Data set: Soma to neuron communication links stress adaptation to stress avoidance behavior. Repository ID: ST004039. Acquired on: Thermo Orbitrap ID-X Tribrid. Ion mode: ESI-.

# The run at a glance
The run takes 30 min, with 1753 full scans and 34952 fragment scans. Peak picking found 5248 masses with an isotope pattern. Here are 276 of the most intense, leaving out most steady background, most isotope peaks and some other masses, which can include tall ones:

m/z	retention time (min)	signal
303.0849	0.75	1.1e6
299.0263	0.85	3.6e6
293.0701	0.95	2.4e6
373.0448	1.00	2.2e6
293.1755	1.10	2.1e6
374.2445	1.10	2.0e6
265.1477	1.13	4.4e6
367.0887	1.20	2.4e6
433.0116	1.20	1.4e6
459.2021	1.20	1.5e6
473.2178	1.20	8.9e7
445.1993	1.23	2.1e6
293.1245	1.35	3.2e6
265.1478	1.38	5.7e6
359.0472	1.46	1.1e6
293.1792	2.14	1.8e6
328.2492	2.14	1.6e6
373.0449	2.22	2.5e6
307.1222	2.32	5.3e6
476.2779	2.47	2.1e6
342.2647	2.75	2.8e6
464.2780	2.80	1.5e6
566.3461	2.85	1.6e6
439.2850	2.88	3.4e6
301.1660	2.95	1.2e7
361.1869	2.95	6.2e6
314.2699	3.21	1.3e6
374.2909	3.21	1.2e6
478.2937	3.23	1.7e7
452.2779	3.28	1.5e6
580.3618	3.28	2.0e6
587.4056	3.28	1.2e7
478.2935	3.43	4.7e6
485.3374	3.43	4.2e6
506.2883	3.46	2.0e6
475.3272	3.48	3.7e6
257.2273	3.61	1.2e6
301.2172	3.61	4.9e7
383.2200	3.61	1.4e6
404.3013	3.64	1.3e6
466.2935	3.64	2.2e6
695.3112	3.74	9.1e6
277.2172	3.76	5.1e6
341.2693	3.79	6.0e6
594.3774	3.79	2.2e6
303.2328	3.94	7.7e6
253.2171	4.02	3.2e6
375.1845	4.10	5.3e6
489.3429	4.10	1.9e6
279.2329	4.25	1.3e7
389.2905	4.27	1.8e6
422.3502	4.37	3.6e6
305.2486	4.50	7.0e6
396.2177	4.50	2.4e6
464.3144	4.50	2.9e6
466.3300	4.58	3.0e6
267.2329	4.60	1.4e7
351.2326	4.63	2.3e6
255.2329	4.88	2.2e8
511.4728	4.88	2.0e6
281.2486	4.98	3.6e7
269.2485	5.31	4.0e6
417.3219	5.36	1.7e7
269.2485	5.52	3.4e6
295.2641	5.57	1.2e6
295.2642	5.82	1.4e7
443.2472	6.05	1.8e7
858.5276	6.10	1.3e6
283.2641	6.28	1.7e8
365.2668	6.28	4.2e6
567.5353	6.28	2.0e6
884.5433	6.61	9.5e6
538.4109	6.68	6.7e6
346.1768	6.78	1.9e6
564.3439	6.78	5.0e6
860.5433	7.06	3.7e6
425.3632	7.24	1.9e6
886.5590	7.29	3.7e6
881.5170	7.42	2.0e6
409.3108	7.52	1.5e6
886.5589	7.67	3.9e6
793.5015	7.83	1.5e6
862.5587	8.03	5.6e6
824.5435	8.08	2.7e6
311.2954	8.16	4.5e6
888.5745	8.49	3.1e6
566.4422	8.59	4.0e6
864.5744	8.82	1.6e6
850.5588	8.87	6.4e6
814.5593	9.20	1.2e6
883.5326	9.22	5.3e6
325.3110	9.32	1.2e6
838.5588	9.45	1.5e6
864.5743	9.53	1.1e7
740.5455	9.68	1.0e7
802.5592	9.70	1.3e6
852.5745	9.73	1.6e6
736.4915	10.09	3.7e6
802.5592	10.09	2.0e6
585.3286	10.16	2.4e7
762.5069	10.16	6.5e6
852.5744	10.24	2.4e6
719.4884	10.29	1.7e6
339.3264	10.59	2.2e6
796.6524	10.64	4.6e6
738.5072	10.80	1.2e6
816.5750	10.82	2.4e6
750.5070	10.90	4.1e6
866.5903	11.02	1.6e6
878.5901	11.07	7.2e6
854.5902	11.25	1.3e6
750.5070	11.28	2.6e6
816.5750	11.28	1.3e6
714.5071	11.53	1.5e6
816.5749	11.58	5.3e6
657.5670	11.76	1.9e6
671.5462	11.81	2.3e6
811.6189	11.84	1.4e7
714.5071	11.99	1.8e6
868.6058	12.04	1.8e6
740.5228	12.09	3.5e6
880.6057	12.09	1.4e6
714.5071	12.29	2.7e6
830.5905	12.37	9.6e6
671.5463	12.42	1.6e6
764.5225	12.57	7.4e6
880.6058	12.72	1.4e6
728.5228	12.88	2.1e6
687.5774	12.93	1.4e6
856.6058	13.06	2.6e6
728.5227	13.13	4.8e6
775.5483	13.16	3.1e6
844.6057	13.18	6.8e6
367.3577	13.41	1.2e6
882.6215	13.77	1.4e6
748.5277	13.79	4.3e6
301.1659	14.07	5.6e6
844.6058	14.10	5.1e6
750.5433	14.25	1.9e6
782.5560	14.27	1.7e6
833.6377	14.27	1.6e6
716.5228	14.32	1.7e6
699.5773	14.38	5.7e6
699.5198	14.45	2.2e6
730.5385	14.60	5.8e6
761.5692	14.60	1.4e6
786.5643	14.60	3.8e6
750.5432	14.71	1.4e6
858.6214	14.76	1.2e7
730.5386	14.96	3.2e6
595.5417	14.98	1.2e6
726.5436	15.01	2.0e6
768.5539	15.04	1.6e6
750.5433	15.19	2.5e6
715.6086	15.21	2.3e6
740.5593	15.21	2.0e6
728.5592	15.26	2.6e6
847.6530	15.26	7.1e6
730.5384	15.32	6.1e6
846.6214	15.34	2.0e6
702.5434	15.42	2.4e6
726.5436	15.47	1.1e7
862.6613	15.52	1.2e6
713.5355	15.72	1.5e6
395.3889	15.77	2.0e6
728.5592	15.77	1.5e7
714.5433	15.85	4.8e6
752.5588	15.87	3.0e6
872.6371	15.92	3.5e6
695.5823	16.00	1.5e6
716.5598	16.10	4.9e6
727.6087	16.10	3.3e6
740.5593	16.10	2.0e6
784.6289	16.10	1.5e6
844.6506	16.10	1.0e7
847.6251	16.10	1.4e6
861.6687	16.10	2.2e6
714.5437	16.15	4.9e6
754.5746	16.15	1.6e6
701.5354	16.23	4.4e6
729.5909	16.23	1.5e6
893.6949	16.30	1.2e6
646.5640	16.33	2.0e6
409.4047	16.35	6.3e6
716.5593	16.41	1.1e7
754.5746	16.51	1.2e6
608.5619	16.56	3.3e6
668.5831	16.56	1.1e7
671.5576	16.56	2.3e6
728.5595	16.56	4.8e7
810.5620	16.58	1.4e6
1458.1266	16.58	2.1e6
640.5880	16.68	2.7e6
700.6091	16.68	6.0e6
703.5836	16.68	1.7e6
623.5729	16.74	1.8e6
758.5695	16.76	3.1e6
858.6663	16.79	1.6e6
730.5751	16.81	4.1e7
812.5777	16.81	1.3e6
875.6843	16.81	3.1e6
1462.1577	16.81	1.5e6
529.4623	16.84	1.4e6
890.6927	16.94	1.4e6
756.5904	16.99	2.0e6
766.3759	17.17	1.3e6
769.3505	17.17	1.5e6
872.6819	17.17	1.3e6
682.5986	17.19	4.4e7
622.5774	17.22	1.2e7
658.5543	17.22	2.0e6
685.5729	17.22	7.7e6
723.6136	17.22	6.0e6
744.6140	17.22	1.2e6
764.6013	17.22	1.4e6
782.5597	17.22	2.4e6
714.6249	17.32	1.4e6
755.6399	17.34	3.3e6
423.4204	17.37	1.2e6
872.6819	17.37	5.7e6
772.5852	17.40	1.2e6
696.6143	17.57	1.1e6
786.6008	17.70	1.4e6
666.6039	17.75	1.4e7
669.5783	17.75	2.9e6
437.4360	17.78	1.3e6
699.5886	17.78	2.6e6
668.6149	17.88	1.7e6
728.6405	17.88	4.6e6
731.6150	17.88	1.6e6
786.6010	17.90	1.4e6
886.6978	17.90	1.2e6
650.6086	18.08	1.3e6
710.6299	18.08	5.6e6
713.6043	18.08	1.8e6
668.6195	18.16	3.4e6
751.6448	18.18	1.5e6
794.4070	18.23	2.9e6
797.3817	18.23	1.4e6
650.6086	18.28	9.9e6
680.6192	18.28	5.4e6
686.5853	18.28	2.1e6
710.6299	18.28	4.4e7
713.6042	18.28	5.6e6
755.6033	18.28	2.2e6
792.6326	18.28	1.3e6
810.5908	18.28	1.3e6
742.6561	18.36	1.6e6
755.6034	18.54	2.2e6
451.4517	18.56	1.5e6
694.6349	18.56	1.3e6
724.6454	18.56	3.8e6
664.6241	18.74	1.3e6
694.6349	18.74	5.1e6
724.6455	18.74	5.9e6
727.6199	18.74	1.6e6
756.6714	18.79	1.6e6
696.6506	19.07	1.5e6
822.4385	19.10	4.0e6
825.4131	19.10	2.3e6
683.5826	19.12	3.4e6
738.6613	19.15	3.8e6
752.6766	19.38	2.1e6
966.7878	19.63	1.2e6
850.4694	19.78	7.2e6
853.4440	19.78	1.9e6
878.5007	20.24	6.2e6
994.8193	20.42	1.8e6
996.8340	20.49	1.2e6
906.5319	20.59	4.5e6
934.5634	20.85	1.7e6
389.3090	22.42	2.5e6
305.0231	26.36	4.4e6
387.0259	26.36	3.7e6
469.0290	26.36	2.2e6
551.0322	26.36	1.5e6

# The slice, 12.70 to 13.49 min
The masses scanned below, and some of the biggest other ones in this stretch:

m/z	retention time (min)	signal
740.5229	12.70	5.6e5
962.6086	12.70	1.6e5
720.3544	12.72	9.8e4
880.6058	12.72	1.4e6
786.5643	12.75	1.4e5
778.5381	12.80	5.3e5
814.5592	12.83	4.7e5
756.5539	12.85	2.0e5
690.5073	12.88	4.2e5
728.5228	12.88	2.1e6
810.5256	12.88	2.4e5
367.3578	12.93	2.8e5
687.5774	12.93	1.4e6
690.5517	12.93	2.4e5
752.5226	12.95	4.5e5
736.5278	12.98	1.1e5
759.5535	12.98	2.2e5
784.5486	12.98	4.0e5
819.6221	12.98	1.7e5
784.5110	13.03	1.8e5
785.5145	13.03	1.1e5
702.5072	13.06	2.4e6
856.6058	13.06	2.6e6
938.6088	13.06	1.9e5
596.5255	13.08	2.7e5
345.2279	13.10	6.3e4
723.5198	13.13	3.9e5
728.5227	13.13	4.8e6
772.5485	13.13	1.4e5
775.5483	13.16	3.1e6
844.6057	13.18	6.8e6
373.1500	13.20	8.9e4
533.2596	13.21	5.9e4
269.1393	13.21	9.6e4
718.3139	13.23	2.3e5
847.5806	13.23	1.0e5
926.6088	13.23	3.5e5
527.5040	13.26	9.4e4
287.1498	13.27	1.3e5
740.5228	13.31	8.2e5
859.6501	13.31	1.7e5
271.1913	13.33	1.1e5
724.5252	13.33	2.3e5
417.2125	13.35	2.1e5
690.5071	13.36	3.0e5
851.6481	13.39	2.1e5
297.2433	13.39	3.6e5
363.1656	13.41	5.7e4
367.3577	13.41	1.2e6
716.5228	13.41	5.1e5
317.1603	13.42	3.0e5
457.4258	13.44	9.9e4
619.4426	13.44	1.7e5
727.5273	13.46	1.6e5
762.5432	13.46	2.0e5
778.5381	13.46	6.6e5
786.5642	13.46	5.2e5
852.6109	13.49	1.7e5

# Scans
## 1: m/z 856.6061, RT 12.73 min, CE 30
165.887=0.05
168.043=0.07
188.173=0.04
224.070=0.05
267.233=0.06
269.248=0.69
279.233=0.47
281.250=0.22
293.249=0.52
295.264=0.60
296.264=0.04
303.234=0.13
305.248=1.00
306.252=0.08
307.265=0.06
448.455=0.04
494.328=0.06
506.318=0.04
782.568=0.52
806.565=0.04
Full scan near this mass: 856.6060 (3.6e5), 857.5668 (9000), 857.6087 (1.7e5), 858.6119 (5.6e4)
Lipid: PC 37:3 (C45H84NO8P, [M+CH3COO]-).

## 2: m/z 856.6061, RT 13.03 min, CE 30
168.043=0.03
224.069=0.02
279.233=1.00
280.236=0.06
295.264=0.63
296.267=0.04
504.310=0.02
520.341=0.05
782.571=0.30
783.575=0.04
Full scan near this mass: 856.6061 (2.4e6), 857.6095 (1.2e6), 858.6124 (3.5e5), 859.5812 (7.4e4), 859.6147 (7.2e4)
phosphatidylcholine; PC 18:2_19:1; C45H84NO8P; [M+CH3COO]-.

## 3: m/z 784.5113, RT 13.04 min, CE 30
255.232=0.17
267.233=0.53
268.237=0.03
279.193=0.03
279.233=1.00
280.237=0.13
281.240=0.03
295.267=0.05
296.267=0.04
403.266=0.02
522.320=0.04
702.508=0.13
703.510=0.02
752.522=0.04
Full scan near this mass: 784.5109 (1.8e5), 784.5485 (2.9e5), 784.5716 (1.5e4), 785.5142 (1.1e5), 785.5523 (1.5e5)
Assigned ions: 702.508 C38H73NO8P-, 279.233 C18H31O2-, 267.233 C17H31O2-, 255.232 C16H31O2-. Likely formula C42H76NO10P ([M-H]-, ion C42H75NO10P-).

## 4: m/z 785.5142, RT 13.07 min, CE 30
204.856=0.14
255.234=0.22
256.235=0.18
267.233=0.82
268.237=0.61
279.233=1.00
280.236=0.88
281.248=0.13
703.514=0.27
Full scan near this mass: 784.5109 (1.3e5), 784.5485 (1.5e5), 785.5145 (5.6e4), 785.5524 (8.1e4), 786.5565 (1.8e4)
Composition C42H75NO10P-; not identified further. What was isolated is the M+1 isotope of that ion. The spectrum may be mixed.

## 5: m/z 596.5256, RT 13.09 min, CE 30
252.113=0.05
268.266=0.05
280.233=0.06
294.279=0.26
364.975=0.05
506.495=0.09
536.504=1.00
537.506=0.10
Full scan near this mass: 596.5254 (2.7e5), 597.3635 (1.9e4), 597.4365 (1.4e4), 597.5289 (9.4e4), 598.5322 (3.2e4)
Fragment formulas: 536.504 C34H66NO3-, 506.495 C33H64NO2-. Likely formula C34H67NO3 ([M+CH3COO]-, ion C36H70NO5-). Likely class: Sphingolipids.

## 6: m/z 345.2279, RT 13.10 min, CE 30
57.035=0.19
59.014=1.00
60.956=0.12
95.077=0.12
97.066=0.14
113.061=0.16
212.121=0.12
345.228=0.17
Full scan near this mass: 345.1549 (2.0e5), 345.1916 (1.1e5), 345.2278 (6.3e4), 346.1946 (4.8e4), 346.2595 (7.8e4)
Assigned ions: 113.061 C6H9O2-, 97.066 C6H9O-, 59.014 C2H3O2-, 57.035 C3H5O-. Composition C18H33O6-; not identified further.

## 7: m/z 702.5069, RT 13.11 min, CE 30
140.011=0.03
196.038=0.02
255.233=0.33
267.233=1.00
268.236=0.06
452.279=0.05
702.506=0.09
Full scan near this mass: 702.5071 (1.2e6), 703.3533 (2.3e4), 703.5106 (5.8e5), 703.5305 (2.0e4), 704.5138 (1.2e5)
Assigned ions: 452.279 C21H43NO7P-, 267.233 C17H31O2-, 255.233 C16H31O2-. Level 3: PE 16:0_17:1 | C38H74NO8P | [M-H]-.

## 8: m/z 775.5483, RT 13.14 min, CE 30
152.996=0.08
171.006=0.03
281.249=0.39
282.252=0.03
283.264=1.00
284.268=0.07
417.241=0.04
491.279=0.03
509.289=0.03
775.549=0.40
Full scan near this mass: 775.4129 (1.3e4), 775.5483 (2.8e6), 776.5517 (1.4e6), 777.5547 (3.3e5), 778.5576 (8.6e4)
Assigned product ions: 283.264 C18H35O2-, 281.249 C18H33O2-. Level 3: PG 18:0_18:1 | C42H81O10P | [M-H]-.

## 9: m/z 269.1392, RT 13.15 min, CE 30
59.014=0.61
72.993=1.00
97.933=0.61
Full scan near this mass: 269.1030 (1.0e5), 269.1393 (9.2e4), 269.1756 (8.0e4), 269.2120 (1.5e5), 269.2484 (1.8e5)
Peaks explained: 72.993 C2HO3-, 59.014 C2H3O2-. Composition C14H21O5-; not identified further.

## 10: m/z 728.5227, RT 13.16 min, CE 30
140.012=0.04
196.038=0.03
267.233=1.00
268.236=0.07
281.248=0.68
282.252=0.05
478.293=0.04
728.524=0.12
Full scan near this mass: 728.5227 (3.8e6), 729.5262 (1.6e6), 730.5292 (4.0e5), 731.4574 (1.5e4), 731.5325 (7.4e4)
Assigned ions: 281.248 C18H33O2-, 267.233 C17H31O2-. phosphatidylethanolamine; PE 17:1_18:1; C40H76NO8P; [M-H]-.

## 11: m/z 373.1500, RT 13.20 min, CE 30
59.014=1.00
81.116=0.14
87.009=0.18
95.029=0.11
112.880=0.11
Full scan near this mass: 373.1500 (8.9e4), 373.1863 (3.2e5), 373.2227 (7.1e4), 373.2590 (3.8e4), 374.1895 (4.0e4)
Assigned ions: 87.009 C3H3O3-, 59.014 C2H3O2-. Composition C17H25O9-; not identified further.

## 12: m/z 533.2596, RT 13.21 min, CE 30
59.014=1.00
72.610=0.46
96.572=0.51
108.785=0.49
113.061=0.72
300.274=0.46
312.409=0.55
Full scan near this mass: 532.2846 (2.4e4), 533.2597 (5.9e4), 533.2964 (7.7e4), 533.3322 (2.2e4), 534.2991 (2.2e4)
Ion formula probably C25H41O12-. This ion alone may not settle the call. Much of the strong signal is not assigned to this ion. The spectrum may be mixed.

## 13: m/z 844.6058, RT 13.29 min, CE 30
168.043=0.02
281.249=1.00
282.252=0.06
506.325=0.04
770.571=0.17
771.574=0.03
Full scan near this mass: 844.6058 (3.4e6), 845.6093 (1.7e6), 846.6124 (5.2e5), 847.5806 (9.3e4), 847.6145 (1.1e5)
Peaks explained: 770.571 C43H81NO8P-, 281.249 C18H33O2-. Level 3: PC 18:1_18:1 | C44H84NO8P | [M+CH3COO]-. Chain lengths come from the fragments; sn-positions and double-bond positions are open.

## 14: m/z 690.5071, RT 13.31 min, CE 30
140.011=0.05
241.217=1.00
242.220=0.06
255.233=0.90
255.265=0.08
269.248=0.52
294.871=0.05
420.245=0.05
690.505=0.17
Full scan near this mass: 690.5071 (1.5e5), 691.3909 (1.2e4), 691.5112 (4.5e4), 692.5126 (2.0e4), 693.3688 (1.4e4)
Assigned product ions: 269.248 C17H33O2-, 255.233 C16H31O2-, 241.217 C15H29O2-, 140.011 C2H7NO4P-. [M-H]- of PE 32:0, C37H74NO8P (rule-based lipid annotation). Only the total of carbons and double bonds is known.

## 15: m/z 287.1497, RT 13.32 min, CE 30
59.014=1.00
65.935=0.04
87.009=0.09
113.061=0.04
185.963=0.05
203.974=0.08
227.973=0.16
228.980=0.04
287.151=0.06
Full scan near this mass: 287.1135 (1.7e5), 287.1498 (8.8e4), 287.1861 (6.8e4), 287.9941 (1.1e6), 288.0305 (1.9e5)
Assigned ions: 113.061 C6H9O2-, 87.009 C3H3O3-, 59.014 C2H3O2-. Ion formula probably C14H23O6-. The spectrum may be mixed.

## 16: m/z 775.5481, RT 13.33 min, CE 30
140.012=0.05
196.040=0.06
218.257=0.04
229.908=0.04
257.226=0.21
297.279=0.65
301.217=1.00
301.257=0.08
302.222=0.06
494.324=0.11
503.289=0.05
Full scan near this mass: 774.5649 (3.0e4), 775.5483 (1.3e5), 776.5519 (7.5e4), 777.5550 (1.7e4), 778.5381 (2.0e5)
Likely formula C42H81O10P ([M-H]-, ion C42H80O10P-). Likely class: Glycerophospholipids. A better scan would help confirm this.

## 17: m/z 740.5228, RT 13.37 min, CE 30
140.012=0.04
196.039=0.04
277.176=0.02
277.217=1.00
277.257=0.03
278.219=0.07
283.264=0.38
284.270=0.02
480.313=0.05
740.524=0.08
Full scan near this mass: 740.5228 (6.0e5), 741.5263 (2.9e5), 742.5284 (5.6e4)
Fragments are those of a phosphatidylethanolamine. Mass fits PE 18:0_18:3, C41H76NO8P, as [M-H]-.

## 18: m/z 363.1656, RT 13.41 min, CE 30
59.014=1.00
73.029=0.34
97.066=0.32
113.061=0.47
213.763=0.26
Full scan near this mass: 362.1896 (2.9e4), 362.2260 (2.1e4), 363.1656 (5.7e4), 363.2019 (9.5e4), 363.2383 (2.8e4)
Fragment formulas: 113.061 C6H9O2-, 97.066 C6H9O-, 73.029 C3H5O2-, 59.014 C2H3O2-. Composition C16H27O9-; not identified further.

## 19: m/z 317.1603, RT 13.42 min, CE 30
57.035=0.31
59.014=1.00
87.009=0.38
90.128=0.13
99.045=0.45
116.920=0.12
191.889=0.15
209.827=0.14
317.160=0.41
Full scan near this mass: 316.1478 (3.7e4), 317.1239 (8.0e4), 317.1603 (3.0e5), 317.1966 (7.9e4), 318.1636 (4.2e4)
Fragment formulas: 99.045 C5H7O2-, 59.014 C2H3O2-. Composition C15H25O7-; not identified further.

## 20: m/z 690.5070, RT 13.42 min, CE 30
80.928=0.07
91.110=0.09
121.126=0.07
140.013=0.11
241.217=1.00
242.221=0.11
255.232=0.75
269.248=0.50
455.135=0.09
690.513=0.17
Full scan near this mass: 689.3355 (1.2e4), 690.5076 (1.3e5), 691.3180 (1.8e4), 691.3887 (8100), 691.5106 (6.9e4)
phosphatidylethanolamine; PE 32:0; C37H74NO8P; [M-H]-.

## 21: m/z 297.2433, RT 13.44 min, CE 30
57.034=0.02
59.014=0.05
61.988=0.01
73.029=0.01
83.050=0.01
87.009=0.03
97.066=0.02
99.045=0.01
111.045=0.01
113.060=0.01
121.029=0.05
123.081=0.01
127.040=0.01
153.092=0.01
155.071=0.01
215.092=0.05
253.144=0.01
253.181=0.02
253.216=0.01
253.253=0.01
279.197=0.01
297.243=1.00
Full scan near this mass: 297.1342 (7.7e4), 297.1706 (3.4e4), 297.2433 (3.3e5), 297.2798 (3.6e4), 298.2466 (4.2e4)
Fragment formulas: 87.009 C3H3O3-, 59.014 C2H3O2-. Composition C18H33O3-; not identified further.

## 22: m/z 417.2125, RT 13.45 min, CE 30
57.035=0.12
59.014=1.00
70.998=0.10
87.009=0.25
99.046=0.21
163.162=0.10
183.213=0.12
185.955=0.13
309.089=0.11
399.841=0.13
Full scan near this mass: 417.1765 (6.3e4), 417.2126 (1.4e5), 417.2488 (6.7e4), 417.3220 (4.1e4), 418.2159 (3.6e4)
Fragments: 99.046 C5H7O2-, 87.009 C3H3O3-, 59.014 C2H3O2-, 57.035 C3H5O-. Composition C20H33O9-; not identified further.

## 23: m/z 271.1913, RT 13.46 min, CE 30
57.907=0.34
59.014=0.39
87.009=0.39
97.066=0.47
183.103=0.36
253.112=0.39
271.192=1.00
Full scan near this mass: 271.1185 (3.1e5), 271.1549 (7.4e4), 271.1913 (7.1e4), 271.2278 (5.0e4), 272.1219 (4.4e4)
Assigned ions: 97.066 C6H9O-, 87.009 C3H3O3-, 59.014 C2H3O2-. Composition C15H27O4-; not identified further.

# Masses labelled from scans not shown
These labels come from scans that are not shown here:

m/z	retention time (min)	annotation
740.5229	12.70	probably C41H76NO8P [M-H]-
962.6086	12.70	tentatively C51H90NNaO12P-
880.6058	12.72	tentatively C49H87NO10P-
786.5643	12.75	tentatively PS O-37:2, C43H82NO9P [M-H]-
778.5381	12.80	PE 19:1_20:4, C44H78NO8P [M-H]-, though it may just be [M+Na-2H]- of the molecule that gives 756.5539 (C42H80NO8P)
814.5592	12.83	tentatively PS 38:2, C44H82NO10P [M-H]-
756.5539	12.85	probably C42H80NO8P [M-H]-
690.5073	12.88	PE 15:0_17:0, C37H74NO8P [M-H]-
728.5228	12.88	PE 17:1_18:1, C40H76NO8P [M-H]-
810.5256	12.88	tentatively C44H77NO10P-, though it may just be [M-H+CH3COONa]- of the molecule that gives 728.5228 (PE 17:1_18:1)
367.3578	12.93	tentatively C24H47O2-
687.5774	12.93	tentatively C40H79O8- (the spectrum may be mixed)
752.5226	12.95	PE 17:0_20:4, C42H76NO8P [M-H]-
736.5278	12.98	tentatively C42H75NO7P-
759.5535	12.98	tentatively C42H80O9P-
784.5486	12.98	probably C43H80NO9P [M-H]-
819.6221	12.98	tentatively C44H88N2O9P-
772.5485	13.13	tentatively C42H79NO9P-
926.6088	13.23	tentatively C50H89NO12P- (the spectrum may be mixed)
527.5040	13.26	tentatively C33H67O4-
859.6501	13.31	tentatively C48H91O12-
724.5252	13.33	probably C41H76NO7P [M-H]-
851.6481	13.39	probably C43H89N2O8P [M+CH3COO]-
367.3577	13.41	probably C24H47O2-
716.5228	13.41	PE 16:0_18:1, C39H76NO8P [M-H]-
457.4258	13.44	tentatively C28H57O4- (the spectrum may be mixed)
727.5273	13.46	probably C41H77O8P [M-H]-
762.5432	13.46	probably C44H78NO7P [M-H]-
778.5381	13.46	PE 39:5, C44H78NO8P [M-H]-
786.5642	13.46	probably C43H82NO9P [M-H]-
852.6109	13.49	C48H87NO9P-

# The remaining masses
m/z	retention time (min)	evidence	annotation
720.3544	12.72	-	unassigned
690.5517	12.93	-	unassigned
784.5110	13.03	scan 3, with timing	probably C42H76NO10P [M-H]-, though it may just be [M-H+CH3COONa]- of the molecule that gives 702.5072 (PE 16:0_17:1)
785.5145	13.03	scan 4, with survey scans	probably an isotope peak of 784.5110
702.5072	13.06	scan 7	PE 16:0_17:1, C38H74NO8P [M-H]-
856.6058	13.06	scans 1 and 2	PC 37:3, C45H84NO8P [M+CH3COO]-
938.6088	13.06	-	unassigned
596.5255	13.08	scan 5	probably C34H67NO3 [M+CH3COO]-
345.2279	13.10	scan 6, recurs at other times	C18H33O6- (perhaps background, or a peak's tail)
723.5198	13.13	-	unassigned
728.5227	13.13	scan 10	PE 17:1_18:1, C40H76NO8P [M-H]-
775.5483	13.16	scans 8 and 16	PG 18:0_18:1 or its isomer BMP, C42H81O10P [M-H]-
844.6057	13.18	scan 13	PC 18:1_18:1, C44H84NO8P [M+CH3COO]-
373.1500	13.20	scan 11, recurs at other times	C17H25O9- (perhaps background, or a peak's tail)
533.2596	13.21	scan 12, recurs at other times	tentatively C25H41O12- (the spectrum may be mixed) (perhaps background, or a peak's tail)
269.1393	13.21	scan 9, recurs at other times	C14H21O5- (perhaps background, or a peak's tail)
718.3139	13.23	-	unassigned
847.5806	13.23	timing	probably [M+NO3]- of the molecule that gives 844.6057 (PC 18:1_18:1)
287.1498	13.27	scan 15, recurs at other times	tentatively C14H23O6- (the spectrum may be mixed) (perhaps background, or a peak's tail)
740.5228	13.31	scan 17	PE 18:0_18:3, C41H76NO8P [M-H]-
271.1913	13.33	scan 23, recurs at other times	C15H27O4- (perhaps background, or a peak's tail)
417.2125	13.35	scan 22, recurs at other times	C20H33O9- (perhaps background, or a peak's tail)
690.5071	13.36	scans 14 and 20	PE 32:0, C37H74NO8P [M-H]-
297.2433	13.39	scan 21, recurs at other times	C18H33O3- (perhaps background, or a peak's tail)
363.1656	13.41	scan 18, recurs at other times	C16H27O9- (perhaps background, or a peak's tail)
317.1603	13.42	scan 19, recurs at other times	C15H25O7- (perhaps background, or a peak's tail)
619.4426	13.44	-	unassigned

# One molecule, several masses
- At 13.18 min, 2 masses probably come from one molecule, PC 18:1_18:1 (C44H84NO8P): 844.6057 [M+CH3COO]- and 847.5806 [M+NO3]-.